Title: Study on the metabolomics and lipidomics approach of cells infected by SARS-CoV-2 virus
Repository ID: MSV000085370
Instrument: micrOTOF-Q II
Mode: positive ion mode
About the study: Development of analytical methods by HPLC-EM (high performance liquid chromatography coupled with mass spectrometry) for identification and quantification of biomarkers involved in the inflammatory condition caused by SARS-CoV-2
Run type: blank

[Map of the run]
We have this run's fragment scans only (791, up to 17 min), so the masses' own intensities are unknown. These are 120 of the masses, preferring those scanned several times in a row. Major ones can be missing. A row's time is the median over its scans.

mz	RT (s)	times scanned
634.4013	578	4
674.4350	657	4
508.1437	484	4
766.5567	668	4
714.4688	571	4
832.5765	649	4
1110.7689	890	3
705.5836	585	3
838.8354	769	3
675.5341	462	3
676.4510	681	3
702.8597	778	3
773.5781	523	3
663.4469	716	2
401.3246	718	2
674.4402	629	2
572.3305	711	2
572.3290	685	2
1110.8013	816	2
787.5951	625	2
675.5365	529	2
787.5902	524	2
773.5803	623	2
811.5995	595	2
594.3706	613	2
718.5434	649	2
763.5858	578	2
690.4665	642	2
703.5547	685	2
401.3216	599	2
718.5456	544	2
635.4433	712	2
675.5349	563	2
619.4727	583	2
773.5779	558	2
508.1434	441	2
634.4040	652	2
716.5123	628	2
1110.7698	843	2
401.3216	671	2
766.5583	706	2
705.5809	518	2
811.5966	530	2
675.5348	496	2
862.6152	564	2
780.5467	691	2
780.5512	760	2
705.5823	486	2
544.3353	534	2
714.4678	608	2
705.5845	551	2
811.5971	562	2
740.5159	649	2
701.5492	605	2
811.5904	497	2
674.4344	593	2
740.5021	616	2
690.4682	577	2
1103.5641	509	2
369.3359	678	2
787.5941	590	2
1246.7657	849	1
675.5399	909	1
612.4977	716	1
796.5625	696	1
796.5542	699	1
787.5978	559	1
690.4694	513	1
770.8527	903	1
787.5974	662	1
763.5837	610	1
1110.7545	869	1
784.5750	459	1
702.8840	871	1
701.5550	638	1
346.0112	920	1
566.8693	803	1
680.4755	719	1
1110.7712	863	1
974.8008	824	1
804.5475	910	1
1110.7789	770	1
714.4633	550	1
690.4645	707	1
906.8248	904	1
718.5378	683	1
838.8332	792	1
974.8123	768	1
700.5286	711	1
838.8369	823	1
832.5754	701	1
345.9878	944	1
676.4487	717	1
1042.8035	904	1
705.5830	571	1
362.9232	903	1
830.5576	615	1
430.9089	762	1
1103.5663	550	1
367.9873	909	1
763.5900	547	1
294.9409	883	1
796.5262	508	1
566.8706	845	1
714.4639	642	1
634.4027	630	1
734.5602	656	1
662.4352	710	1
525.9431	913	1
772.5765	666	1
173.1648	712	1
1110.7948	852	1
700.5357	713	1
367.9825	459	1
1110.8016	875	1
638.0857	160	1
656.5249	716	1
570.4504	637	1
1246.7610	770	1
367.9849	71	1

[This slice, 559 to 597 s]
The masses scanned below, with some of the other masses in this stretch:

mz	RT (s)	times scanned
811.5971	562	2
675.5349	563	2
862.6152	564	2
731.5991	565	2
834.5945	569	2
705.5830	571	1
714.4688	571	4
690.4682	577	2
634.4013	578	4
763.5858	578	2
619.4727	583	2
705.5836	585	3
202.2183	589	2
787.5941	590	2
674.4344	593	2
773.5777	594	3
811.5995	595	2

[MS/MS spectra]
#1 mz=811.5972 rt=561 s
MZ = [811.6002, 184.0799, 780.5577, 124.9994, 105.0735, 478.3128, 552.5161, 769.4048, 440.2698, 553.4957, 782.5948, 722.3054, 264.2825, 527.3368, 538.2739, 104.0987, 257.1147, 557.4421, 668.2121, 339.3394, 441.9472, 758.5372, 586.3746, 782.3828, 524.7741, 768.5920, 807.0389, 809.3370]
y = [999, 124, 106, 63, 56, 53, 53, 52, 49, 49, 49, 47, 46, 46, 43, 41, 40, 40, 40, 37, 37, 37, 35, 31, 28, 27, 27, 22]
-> Best ion formula, uncertain: C46H85NO8P+. What was isolated is the M+1 isotope of that ion.

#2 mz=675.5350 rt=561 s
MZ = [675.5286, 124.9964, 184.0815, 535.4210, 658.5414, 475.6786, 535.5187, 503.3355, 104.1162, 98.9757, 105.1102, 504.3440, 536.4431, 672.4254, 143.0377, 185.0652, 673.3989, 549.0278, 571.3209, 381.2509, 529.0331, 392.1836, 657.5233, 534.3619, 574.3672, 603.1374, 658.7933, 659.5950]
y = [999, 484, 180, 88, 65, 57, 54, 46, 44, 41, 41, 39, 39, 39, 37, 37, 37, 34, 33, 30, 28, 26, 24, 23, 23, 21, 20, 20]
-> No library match. Tentative formulas, best first: C37H76N2O6P+ 0.41.

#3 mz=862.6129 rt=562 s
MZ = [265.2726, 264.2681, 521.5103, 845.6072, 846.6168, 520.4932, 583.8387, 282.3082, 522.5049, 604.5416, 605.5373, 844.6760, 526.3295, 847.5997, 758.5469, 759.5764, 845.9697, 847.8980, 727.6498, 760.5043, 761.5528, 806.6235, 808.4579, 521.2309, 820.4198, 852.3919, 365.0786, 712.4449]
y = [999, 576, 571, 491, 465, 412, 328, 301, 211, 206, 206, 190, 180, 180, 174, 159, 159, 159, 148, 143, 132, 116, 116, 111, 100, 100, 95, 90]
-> Composition C46H88NO13+; not identified further. This scan alone may not settle the call. Some main peaks are unassigned, so the spectrum may be mixed.

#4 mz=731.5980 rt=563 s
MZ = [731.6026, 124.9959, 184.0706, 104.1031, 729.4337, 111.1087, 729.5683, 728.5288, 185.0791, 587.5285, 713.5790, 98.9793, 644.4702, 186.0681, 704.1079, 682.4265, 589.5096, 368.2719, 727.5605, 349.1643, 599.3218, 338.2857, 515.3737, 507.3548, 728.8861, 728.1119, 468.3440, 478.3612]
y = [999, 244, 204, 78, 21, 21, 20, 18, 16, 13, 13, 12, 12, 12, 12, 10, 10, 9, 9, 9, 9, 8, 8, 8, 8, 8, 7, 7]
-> SM 36:1;O2, C41H83N2O6P, [M+H]+; sphingomyelin by its class-specific fragments.

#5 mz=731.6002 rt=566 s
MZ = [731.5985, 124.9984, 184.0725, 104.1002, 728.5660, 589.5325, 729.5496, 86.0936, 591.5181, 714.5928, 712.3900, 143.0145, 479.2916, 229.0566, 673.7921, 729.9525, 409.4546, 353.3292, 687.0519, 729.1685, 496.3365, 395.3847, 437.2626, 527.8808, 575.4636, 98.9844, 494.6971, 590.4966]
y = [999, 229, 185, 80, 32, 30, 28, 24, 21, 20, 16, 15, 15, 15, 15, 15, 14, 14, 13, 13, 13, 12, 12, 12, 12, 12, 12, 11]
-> [M+H]+ of SM 36:1;O2, C41H83N2O6P (rule-based lipid annotation).
Assigned peaks:
731.5985 C41H84N2O6P+ (precursor)
591.5181 C33H72N2O4P+
395.3847 C26H51O2+
229.0566 C5H14N2O6P+
184.0725 C5H15NO4P+
98.9844 H4O4P+

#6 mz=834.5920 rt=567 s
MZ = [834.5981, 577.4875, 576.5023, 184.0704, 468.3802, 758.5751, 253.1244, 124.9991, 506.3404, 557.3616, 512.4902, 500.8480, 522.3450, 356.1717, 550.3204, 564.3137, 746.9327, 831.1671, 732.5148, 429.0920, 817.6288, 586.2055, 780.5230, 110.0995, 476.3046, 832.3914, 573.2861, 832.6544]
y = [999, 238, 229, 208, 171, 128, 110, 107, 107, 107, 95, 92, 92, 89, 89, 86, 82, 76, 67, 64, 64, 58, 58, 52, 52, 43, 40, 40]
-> Likely the lipid PC 40:6 (C48H84NO8P, [M+H]+).

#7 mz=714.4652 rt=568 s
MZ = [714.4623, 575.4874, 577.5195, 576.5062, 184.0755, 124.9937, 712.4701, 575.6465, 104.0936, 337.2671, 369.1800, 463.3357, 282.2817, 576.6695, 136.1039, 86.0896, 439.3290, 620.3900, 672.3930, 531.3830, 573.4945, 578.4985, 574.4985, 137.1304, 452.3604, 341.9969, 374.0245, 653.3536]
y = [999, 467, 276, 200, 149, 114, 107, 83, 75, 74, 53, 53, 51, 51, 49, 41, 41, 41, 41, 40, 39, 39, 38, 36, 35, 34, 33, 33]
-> A weak lead: PS 32:2, C38H70NO10P, [M+H-H2O]+. Confidence 0.57.
Assigned peaks:
714.4623 C38H69NO9P+ (precursor)
620.3900 C31H59NO9P+ loss of C7H10
576.5062 C37H68O4+•
439.3290 C26H48O3P+
369.1800 C19H30O5P+
184.0755 C12H10NO+

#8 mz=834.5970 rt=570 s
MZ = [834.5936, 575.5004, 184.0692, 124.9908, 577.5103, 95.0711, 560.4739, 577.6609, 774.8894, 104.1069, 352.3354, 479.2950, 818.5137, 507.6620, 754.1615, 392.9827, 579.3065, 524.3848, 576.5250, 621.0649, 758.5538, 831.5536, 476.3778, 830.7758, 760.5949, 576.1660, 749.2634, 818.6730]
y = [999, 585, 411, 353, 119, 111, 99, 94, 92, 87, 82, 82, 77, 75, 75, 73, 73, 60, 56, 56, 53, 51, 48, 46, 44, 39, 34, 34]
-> Best ion formula, uncertain: C48H85NO8P+. This scan alone may not settle the call.

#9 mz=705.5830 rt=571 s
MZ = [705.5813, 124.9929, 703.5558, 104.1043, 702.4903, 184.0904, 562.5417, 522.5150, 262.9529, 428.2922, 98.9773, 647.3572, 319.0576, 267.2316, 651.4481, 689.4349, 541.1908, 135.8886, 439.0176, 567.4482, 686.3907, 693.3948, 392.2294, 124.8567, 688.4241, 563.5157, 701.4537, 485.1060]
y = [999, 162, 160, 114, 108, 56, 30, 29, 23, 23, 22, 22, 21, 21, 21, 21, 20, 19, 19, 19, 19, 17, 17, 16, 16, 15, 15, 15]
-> Best ion formula, uncertain: C39H82N2O6P+. This scan alone may not settle the call.

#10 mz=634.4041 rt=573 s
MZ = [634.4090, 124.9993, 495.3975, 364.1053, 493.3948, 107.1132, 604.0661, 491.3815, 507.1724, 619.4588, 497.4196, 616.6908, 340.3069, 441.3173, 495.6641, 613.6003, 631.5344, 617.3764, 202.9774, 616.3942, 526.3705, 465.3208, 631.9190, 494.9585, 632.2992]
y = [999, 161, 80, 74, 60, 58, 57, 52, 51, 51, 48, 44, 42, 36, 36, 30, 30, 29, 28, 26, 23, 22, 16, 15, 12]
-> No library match. Formula: undetermined. Neutral losses: NH3 to 617.3764, H2O to 616.3942.

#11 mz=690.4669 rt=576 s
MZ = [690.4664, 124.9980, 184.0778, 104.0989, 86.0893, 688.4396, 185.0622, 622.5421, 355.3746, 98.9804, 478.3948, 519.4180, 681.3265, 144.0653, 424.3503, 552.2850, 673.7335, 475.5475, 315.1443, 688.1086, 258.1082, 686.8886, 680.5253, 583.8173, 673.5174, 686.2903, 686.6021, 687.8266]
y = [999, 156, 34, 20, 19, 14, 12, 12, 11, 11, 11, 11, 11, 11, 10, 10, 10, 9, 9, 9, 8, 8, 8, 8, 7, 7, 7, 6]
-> Best ion formula, uncertain: C36H69NO9P+.

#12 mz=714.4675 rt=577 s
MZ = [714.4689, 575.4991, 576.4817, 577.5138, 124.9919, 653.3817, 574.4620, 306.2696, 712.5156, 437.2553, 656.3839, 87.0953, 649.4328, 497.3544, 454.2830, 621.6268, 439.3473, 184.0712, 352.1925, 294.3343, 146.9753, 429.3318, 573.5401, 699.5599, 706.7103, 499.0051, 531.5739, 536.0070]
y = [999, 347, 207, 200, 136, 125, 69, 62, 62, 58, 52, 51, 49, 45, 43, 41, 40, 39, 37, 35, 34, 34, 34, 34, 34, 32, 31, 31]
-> Best ion formula, uncertain: C38H69NO9P+. This scan alone may not settle the call.

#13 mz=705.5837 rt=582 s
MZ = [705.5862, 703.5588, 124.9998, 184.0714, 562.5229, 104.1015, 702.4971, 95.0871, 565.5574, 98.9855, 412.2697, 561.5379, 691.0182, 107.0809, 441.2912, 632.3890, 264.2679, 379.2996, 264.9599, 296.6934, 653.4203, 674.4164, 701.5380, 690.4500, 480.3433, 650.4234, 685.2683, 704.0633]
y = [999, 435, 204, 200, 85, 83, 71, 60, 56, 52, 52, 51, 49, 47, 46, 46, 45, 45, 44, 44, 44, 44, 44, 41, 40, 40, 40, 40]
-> Best ion formula, uncertain: C39H82N2O6P+.

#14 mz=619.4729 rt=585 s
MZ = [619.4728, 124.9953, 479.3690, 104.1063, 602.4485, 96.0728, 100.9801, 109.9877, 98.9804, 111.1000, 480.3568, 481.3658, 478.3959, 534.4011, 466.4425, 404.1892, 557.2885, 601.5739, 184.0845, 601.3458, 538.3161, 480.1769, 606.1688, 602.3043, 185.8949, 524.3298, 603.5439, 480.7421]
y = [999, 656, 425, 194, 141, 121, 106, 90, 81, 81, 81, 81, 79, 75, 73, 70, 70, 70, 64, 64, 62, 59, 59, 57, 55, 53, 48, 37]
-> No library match. Formula: undetermined. Neutral losses: NH3 to 602.4485. Low-mass fragments fit 104.1063 C5H14NO+. Commonly read as 104.1063 (choline), though other structures fit.

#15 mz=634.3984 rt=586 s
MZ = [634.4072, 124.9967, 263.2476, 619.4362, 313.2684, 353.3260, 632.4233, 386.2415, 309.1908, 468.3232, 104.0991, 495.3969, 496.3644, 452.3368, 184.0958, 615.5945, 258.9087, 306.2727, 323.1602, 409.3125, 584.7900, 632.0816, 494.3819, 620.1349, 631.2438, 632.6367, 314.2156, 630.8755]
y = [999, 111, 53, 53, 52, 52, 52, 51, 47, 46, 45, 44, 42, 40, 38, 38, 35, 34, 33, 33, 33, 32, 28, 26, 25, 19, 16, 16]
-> Best ion formula, uncertain: C32H61NO9P+. This scan alone may not settle the call.

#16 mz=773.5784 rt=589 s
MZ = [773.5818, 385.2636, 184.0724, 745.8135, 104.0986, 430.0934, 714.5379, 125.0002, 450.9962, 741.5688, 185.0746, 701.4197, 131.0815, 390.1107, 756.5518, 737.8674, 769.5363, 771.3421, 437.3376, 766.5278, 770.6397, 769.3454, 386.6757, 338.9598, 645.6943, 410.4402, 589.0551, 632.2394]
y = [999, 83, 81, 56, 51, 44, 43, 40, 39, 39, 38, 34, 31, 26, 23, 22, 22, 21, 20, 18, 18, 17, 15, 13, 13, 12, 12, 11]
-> Best ion formula, uncertain: C43H83NO8P+. What was isolated is the M+1 isotope of that ion.

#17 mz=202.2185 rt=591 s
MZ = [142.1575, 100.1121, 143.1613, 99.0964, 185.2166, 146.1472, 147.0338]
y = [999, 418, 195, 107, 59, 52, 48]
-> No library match. Formula: undetermined. Low-mass fragments fit 100.1121 C6H14N+.

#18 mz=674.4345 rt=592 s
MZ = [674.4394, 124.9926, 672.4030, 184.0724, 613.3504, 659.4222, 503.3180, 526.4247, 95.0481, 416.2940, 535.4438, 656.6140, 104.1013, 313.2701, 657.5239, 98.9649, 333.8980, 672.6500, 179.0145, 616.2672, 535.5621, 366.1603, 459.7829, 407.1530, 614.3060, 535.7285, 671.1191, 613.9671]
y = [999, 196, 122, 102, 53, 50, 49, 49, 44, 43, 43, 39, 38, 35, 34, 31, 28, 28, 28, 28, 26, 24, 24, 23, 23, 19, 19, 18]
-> Best ion formula, uncertain: C35H65NO9P+.

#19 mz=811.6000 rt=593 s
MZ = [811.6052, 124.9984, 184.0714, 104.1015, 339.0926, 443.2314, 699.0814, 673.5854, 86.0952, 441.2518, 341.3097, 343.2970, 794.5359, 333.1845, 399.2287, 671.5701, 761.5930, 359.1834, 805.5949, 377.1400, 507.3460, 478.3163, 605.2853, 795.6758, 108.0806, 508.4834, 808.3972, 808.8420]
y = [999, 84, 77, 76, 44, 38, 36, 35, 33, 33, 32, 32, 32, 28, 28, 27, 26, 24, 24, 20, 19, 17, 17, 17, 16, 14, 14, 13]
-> Likely the lipid PC 38:4 (C46H84NO8P, [M+H]+). What was isolated is the M+1 isotope of that ion. Confidence 0.71.

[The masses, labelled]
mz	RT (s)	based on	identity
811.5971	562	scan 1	perhaps an isotope peak of C46H85NO8P+
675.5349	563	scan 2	unknown
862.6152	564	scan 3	probably C46H88NO13+ (the spectrum may be mixed)
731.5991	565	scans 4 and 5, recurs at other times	SM 36:1;O2, C41H83N2O6P [M+H]+ (perhaps background, or a peak's tail)
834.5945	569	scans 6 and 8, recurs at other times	likely PC 40:6, C48H84NO8P [M+H]+ (perhaps background, or a peak's tail)
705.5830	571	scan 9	tentatively C39H82N2O6P+
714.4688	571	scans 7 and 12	tentatively PS 32:2, C38H70NO10P [M+H-H2O]+
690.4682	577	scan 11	tentatively C36H69NO9P+
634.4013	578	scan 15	tentatively C32H61NO9P+
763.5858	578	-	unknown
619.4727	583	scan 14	unknown
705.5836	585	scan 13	tentatively C39H82N2O6P+
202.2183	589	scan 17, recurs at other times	unknown (perhaps background, or a peak's tail)
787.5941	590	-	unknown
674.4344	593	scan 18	tentatively C35H65NO9P+
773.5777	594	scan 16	perhaps an isotope peak of C43H83NO8P+
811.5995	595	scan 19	perhaps an isotope peak of C46H85NO8P+